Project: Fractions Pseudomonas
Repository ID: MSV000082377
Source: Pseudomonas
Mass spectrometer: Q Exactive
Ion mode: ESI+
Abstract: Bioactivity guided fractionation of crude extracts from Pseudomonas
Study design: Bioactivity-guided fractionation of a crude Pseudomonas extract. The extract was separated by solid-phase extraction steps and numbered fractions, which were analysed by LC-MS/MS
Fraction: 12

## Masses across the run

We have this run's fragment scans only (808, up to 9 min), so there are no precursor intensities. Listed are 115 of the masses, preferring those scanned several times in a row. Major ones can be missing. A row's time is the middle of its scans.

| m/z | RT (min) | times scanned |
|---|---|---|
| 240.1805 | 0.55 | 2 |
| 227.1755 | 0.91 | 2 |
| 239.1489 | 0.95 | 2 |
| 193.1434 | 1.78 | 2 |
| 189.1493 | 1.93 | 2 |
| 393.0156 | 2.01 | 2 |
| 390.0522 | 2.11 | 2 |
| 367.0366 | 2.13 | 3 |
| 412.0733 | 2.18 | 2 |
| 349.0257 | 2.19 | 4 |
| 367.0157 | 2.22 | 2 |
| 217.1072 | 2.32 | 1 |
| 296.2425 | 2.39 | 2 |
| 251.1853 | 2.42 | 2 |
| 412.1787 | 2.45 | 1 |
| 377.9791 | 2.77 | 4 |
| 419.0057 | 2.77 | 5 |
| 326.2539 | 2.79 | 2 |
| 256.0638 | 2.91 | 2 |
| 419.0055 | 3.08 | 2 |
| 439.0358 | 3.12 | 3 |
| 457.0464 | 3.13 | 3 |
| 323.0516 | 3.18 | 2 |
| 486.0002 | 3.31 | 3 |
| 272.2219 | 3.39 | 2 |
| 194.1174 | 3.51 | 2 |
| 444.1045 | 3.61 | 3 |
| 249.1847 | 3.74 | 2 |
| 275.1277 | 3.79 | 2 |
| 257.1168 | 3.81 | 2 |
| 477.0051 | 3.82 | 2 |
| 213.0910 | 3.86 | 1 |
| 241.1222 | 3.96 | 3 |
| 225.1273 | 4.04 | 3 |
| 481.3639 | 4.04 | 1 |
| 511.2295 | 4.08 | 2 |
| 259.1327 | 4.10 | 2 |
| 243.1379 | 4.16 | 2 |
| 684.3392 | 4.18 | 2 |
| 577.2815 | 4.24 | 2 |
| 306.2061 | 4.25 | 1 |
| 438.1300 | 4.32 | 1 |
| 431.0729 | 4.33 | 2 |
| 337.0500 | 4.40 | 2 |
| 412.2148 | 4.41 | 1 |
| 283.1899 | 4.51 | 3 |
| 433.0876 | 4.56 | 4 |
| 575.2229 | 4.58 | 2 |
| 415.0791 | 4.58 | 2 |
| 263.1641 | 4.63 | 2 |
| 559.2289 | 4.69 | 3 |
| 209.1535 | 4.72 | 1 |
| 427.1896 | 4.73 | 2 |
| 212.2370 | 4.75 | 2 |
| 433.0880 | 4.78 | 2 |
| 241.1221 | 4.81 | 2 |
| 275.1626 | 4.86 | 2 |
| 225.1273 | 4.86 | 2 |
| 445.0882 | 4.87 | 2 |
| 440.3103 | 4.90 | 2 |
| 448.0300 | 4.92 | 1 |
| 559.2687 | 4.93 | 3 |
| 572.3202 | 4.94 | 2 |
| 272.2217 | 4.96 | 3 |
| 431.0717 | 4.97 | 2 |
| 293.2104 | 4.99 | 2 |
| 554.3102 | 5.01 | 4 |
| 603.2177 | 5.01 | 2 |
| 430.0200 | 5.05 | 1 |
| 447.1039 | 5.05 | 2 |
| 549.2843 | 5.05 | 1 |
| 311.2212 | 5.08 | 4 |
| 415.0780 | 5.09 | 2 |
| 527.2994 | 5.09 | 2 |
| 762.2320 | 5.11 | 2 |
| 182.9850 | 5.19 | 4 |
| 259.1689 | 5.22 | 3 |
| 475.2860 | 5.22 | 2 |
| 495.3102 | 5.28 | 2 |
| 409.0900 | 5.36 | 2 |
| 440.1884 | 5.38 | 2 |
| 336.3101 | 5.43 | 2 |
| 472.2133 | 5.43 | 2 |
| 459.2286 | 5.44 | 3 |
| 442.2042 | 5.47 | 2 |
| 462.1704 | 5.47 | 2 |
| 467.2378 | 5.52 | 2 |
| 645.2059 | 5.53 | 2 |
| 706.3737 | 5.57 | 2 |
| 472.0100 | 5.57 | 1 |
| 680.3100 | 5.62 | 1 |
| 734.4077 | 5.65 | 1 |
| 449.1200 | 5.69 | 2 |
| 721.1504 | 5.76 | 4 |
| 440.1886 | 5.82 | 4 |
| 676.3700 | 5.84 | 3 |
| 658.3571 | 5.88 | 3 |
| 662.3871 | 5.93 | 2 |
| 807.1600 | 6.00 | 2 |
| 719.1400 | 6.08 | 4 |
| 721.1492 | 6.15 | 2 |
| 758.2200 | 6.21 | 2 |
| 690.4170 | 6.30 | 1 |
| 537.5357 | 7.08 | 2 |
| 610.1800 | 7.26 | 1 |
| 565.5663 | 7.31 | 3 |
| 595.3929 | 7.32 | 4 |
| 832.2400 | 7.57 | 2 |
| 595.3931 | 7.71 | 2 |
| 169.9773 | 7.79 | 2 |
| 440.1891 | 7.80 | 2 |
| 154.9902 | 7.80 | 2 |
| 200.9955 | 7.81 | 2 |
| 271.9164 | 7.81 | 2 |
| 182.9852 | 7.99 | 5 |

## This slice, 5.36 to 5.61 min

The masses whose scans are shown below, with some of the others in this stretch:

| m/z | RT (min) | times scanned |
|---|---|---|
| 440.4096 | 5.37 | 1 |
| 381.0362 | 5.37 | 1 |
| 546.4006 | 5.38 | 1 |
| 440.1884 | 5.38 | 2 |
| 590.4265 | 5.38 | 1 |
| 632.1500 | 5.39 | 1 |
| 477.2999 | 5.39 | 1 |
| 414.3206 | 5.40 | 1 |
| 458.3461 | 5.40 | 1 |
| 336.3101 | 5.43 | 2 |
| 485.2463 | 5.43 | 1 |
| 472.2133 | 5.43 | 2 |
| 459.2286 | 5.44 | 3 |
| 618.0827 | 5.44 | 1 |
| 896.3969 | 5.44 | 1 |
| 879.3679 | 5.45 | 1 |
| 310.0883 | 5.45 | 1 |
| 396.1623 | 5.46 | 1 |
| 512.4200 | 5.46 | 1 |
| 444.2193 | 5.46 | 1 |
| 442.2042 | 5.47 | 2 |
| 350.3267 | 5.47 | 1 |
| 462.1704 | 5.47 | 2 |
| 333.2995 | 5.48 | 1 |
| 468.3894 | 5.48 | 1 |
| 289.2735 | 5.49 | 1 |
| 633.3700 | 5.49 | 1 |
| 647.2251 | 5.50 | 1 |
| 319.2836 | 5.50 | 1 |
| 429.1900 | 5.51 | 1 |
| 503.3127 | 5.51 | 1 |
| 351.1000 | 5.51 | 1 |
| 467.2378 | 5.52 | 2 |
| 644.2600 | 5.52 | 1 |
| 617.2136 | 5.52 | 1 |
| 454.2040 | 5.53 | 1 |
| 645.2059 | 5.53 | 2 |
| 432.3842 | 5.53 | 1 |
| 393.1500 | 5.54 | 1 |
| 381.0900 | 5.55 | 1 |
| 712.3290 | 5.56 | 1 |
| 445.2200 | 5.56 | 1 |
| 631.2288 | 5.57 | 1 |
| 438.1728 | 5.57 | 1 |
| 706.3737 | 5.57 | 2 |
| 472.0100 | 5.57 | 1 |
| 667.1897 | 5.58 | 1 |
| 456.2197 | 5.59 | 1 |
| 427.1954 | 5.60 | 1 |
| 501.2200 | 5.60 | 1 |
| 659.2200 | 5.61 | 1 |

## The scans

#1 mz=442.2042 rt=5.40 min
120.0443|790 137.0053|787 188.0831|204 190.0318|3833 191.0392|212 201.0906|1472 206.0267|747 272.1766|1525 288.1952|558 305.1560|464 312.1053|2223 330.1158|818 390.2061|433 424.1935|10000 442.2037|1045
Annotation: Tentative composition C25H32NO4S+. Another ion of the same compound would help confirm this.
Peaks: m/z 120.0443 C7H6NO+; m/z 137.0053 C7H5OS+; m/z 190.0318 C10H8NOS+; m/z 201.0906 C13H13O2+; m/z 206.0267 C10H8NO2S+; m/z 272.1766 C18H24O2+•; m/z 288.1952 C18H26NO2+ loss of C7H6O2S; m/z 305.1560 C18H25O2S+ loss of C7H7NO2; m/z 312.1053 C18H18NO2S+ loss of C7H14O2; m/z 330.1158 C18H20NO3S+ loss of C7H12O; m/z 390.2061 C25H28NO3+; m/z 424.1935 C25H30NO3S+ loss of H2O; m/z 442.2037 C25H32NO4S+ (precursor)

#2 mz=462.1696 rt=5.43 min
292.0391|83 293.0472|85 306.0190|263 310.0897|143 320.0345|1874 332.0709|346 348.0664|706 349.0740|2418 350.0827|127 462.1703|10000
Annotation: Tentative formulas, best first: C30H24NO4+ 0.60; C22H28N3O6S+ 0.36. If right, neutral C30H23NO4, [M+H]+.

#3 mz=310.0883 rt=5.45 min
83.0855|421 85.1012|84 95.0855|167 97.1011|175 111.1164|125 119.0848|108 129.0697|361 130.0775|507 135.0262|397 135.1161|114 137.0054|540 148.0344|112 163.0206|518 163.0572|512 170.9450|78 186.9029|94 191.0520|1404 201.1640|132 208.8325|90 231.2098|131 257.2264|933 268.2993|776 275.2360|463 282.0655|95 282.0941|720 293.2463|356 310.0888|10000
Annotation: Neutral losses: CO to 282.0941. Small ions: 129.0697 C10H9+, 119.0848 C9H11+, 97.1011 C7H13+, 95.0855 C7H11+, 85.1012 C6H13+, 83.0855 C6H11+.

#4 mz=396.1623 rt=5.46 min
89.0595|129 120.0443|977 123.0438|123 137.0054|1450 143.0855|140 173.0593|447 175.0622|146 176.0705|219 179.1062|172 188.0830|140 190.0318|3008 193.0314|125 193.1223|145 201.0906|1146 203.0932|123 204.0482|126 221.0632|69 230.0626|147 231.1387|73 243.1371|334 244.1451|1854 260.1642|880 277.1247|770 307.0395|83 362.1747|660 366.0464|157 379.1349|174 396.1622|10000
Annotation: Tentative composition C23H26NO3S+.
Peaks: m/z 120.0443 C7H6NO+; m/z 123.0438 C7H7O2+; m/z 137.0054 C7H5OS+; m/z 143.0855 C11H11+; m/z 173.0593 C11H9O2+; m/z 176.0705 C10H10NO2+; m/z 179.1062 C11H15O2+; m/z 190.0318 C10H8NOS+; m/z 193.0314 C10H9O2S+; m/z 193.1223 C12H17O2+; m/z 201.0906 C13H13O2+ loss of C10H13NOS; m/z 204.0482 C11H10NOS+ loss of C12H16O2; m/z 230.0626 C13H12NOS+ loss of C10H14O2; m/z 243.1371 C16H19O2+ loss of C7H7NOS; m/z 244.1451 C16H20O2+•; m/z 260.1642 C16H22NO2+ loss of C7H4OS; m/z 277.1247 C16H21O2S+ loss of C7H5NO; m/z 362.1747 C23H24NO3+ loss of H2S; m/z 379.1349 C23H23O3S+ loss of NH3; m/z 396.1622 C23H26NO3S+ (precursor)

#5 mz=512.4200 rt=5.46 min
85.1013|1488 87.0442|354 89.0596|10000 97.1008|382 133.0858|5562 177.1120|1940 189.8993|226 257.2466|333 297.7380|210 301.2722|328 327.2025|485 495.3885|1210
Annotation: Small ions: 133.0858 C6H13O3+, 89.0596 C4H9O2+, 85.1013 C6H13+. Possible markers: 133.0858 (polyethylene glycol unit), 89.0596 (polyethylene glycol unit).

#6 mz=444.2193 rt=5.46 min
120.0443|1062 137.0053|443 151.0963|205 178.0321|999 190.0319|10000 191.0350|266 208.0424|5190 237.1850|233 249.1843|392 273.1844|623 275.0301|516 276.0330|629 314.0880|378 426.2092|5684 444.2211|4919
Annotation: C25H34NO4S+; most likely C25H33NO4S as [M+H]+. No structure assigned.
Peaks: m/z 120.0443 C7H6NO+; m/z 137.0053 C7H5OS+; m/z 178.0321 C9H8NOS+; m/z 190.0319 C10H8NOS+; m/z 208.0424 C10H10NO2S+; m/z 273.1844 C18H25O2+ loss of C7H9NO2S; m/z 276.0330 C13H10NO4S+ loss of C12H24; m/z 426.2092 C25H32NO3S+ loss of H2O; m/z 444.2211 C25H34NO4S+ (precursor)

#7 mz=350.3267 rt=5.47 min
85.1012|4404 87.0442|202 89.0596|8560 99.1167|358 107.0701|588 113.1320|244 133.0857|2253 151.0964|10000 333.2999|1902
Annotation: [M+NH4]+ of C19H40O4; a weak lead is 2-[2-(2-tridecoxyethoxy)ethoxy]ethanol, CCCCCCCCCCCCCOCCOCCOCCO or something close to it. Likely class: Organooxygen compounds.
Peaks: m/z 85.1012 C6H13+; m/z 107.0701 C4H11O3+; m/z 151.0964 C6H15O4+ loss of C13H29N; m/z 333.2999 C19H41O4+ loss of NH3

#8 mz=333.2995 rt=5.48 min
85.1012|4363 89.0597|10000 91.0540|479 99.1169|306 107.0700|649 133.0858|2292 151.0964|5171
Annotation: Appears at about the same time as scan 7, and together they fit one molecule, C19H40O4, as [M+NH4]+ there and [M+H]+ here. That would make the ion C19H41O4+.
Peaks: m/z 85.1012 C6H13+; m/z 91.0540 C7H7+; m/z 107.0700 C4H11O3+; m/z 151.0964 C6H15O4+ loss of C13H26

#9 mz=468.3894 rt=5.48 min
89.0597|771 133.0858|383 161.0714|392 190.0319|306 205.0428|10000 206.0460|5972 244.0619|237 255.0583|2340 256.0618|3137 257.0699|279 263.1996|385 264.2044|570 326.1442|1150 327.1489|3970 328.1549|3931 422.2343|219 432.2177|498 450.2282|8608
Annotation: Tentative composition C24H54NO7+. This scan alone may not settle the call. Much of the strong signal is not assigned to this ion.

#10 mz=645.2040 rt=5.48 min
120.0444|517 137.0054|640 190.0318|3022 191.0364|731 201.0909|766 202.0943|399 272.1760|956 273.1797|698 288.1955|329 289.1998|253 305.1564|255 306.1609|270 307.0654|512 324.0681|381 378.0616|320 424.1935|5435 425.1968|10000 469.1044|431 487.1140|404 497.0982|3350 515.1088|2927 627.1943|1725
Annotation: Tentative formulas, best first: C32H34N2NaO11+ 0.08. Neutral losses: H2O to 627.1943.

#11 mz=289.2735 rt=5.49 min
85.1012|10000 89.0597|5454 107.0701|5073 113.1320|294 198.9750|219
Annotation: C17H37O3+; most likely C17H36O3 as [M+H]+. No structure assigned.
Peaks: m/z 85.1012 C6H13+; m/z 107.0701 C4H11O3+ loss of C13H26

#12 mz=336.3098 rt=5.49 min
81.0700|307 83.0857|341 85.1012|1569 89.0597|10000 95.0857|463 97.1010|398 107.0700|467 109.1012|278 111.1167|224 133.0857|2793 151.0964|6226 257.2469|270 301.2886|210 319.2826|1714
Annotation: [M+NH4]+ of C18H38O4; probably Triethylene Glycol Monododecyl Ether, CCCCCCCCCCCCOCCOCCOCCO or a near isomer. Likely class: Organooxygen compounds.
Peaks: m/z 85.1012 C6H13+; m/z 95.0857 C7H11+; m/z 107.0700 C4H11O3+; m/z 151.0964 C6H15O4+ loss of C12H27N; m/z 319.2826 C18H39O4+ loss of NH3

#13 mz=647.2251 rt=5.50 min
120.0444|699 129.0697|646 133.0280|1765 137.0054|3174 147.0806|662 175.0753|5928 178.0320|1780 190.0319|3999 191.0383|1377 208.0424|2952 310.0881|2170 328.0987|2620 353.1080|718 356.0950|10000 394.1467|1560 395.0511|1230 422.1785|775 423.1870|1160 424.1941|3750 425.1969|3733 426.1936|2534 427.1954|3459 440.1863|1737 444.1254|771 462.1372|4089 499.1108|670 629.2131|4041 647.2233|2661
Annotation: Tentative formulas, best first: C31H39N2O11S+ 0.14. Neutral losses: H2O to 629.2131. Small ions: 129.0697 C10H9+.

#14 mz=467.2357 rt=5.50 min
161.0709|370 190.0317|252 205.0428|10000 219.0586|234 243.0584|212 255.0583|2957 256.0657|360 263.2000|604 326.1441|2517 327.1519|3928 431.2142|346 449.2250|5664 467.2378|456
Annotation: Tentative formulas, best first: C27H35N2O3S+ 0.77; C21H36N2NaO8+ 0.16. If right, neutral C27H34N2O3S, [M+H]+. Under C27H35N2O3S+: fragments: 449.2250 C27H33N2O2S+, 327.1519 C19H23N2OS+, 263.2000 C17H27O2+, 255.0583 C14H11N2OS+, 205.0428 C10H9N2OS+. Neutral losses: H2O to 449.2250.

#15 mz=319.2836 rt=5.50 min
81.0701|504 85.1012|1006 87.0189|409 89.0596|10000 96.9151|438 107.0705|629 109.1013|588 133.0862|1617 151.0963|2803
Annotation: Comes out with scan 12, and together they fit one molecule, C18H38O4, as [M+NH4]+ there and [M+H]+ here. C18H38O4, [M+H]+: Triethylene Glycol Monododecyl Ether or an isomer (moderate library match). CCCCCCCCCCCCOCCOCCOCCO Chain, branch and double-bond positions are not determined.
Peaks: m/z 85.1012 C6H13+; m/z 107.0705 C4H11O3+; m/z 151.0963 C6H15O4+ loss of C12H24

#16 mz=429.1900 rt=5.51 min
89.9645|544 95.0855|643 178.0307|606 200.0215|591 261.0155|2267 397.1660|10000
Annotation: Tentative composition C24H29O7+.
Peaks: m/z 95.0855 C7H11+; m/z 397.1660 C23H25O6+ loss of CH4O

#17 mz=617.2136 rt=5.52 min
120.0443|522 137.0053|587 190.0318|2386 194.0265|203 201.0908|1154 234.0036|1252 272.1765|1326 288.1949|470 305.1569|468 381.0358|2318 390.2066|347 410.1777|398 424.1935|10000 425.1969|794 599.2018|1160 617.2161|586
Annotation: Tentative formulas, best first: C25H37N4O12S+ 0.09. Neutral losses: H2O to 599.2018.

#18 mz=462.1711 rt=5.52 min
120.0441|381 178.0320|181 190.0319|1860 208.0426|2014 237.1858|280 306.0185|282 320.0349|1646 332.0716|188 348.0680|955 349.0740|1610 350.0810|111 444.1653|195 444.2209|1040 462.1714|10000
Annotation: Tentative formulas, best first: C25H29NNaO4S+ 0.12.

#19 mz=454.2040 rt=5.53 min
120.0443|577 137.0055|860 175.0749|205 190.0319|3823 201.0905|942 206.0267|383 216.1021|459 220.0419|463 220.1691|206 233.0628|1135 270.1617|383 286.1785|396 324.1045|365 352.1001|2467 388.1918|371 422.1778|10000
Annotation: Tentative formulas, best first: C26H32NO4S+ 0.70; C20H33NNaO9+ 0.09. If right, neutral C26H31NO4S, [M+H]+. Under C26H32NO4S+: peaks explained: 422.1778 C25H28NO3S+, 352.1001 C20H18NO3S+, 233.0628 C13H13O2S+, 220.0419 C11H10NO2S+, 216.1021 C13H14NO2+, 201.0905 C13H13O2+, 190.0319 C10H8NOS+, 137.0055 C7H5OS+, 120.0443 C7H6NO+. Neutral losses: CH4O to 422.1778.

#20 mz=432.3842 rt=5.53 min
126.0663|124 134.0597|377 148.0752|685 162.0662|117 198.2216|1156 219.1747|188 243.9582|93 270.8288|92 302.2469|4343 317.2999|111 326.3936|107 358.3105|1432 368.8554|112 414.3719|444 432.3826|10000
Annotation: C28H50NO2+; most likely C28H49NO2 as [M+H]+. No structure assigned.
Ranked candidates for C28H49NO2 [M+H]+: CCCCCCCCCCCCNCC(=O)c1cc(C(C)(C)C)c(O)c(C(C)(C)C)c1 (in silico) 0.18; not listed 0.82
Peaks: m/z 134.0597 C8H8NO+; m/z 148.0752 C9H10NO+; m/z 198.2216 C13H28N+; m/z 219.1747 C15H23O+; m/z 302.2469 C20H32NO+ loss of C8H18O; m/z 358.3105 C24H40NO+ loss of C4H10O; m/z 414.3719 C28H48NO+ loss of H2O; m/z 432.3826 C28H50NO2+ (precursor)

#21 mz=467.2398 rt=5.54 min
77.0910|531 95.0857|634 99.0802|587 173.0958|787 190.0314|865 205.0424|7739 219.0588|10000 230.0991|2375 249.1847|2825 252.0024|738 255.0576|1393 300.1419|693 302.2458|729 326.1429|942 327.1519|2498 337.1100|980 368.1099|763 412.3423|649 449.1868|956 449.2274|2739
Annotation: Neutral losses: H2O to 449.2274. Small ions: 95.0857 C7H11+.

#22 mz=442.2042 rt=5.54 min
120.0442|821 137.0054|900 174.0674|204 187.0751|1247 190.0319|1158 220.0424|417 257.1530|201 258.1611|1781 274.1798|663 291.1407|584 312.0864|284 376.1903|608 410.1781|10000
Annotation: Tentative formulas, best first: C25H32NO4S+ 0.88. If right, neutral C25H31NO4S, [M+H]+. Under C25H32NO4S+: fragments: 410.1781 C24H28NO3S+, 376.1903 C24H26NO3+, 291.1407 C17H23O2S+, 274.1798 C17H24NO2+, 220.0424 C11H10NO2S+, 190.0319 C10H8NOS+, 187.0751 C12H11O2+, 137.0054 C7H5OS+, 120.0442 C7H6NO+. Neutral losses: CH4O to 410.1781.

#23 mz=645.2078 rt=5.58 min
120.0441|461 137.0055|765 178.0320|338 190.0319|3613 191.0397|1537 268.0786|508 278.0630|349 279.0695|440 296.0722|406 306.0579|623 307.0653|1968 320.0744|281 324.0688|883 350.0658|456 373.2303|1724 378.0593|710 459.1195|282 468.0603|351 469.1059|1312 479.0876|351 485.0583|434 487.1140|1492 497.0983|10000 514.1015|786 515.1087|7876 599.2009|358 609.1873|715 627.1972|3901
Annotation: C29H36F3N2O9S+ fits the precursor's mass; [M+H]+ of C29H35F3N2O9S. Structure not assigned.
Peaks: m/z 120.0441 C7H6NO+; m/z 137.0055 C7H5OS+; m/z 487.1140 C21H22F3N2O6S+ loss of C8H14O3; m/z 497.0983 C22H20F3N2O6S+ loss of C7H16O3; m/z 515.1087 C22H22F3N2O7S+ loss of C7H14O2; m/z 609.1873 C29H32F3N2O7S+ loss of 2 H2O; m/z 627.1972 C29H34F3N2O8S+ loss of H2O

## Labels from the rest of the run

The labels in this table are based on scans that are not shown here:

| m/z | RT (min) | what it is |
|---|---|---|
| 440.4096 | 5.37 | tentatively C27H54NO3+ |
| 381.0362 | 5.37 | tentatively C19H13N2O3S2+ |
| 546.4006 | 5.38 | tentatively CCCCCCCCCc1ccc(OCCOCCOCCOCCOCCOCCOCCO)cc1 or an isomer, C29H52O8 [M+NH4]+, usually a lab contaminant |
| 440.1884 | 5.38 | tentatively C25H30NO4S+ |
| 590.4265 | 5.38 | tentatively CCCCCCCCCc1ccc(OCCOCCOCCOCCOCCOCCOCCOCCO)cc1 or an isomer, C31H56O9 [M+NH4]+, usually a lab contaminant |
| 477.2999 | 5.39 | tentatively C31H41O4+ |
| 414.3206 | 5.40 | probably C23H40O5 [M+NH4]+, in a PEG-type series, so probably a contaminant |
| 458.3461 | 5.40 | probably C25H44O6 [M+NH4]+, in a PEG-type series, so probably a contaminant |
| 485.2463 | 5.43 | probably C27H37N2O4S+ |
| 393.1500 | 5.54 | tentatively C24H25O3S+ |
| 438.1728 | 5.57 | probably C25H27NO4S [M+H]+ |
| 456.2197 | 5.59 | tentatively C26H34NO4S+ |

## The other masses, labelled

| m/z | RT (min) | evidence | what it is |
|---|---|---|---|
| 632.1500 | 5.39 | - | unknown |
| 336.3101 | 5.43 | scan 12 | likely Triethylene Glycol Monododecyl Ether or an isomer, C18H38O4 [M+NH4]+, usually a lab contaminant |
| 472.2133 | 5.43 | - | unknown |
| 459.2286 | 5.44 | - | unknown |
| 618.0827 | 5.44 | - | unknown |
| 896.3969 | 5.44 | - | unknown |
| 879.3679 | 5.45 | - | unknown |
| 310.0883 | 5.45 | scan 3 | unknown |
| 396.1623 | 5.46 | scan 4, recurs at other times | tentatively C23H26NO3S+ (perhaps background, or a peak's tail) |
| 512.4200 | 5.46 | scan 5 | unknown |
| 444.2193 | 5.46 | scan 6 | probably C25H33NO4S [M+H]+ |
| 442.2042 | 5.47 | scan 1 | tentatively C25H32NO4S+ |
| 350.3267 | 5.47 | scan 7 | tentatively 2-[2-(2-tridecoxyethoxy)ethoxy]ethanol or an isomer, C19H40O4 [M+NH4]+, usually a lab contaminant |
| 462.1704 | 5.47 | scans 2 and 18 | unknown |
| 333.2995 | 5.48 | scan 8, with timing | probably [M+H]+ of the molecule that gives 350.3267 (tentatively 2-[2-(2-tridecoxyethoxy)ethoxy]ethanol or an isomer), usually a lab contaminant |
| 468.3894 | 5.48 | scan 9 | tentatively C24H54NO7+ (the spectrum may be mixed) |
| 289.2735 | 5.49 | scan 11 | probably C17H36O3 [M+H]+ |
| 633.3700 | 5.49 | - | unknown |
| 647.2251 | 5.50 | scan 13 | unknown |
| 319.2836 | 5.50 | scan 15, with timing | probably [M+H]+ of the molecule that gives 336.3101 (likely Triethylene Glycol Monododecyl Ether or an isomer), usually a lab contaminant |
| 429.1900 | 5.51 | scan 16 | tentatively C24H29O7+ |
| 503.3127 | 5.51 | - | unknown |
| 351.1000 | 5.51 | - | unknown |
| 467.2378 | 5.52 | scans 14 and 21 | unknown |
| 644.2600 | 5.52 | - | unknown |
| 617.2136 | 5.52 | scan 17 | unknown |
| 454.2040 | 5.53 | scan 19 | unknown |
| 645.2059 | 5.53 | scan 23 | probably C29H35F3N2O9S [M+H]+ |
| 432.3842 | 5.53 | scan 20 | probably C28H49NO2 [M+H]+ |
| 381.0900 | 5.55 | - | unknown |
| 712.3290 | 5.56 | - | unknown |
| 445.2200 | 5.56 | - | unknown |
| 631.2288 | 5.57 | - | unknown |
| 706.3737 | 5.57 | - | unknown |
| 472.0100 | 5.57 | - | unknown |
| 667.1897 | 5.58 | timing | probably [M+Na]+ of the molecule that gives 645.2059 (C29H35F3N2O9S) |
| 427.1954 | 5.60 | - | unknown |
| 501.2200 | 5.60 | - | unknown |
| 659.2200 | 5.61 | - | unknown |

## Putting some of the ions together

- At 5.43 min, 2 masses probably come from one molecule, likely Triethylene Glycol Monododecyl Ether or an isomer (C18H38O4), usually a lab contaminant: 336.3101 [M+NH4]+ and 319.2836 [M+H]+.
- At 5.47 min, 2 masses probably come from one molecule, tentatively 2-[2-(2-tridecoxyethoxy)ethoxy]ethanol or an isomer (C19H40O4), usually a lab contaminant: 350.3267 [M+NH4]+ and 333.2995 [M+H]+.
- At 5.53 min, 2 masses probably come from one molecule, C29H35F3N2O9S: 645.2059 [M+H]+ and 667.1897 [M+Na]+.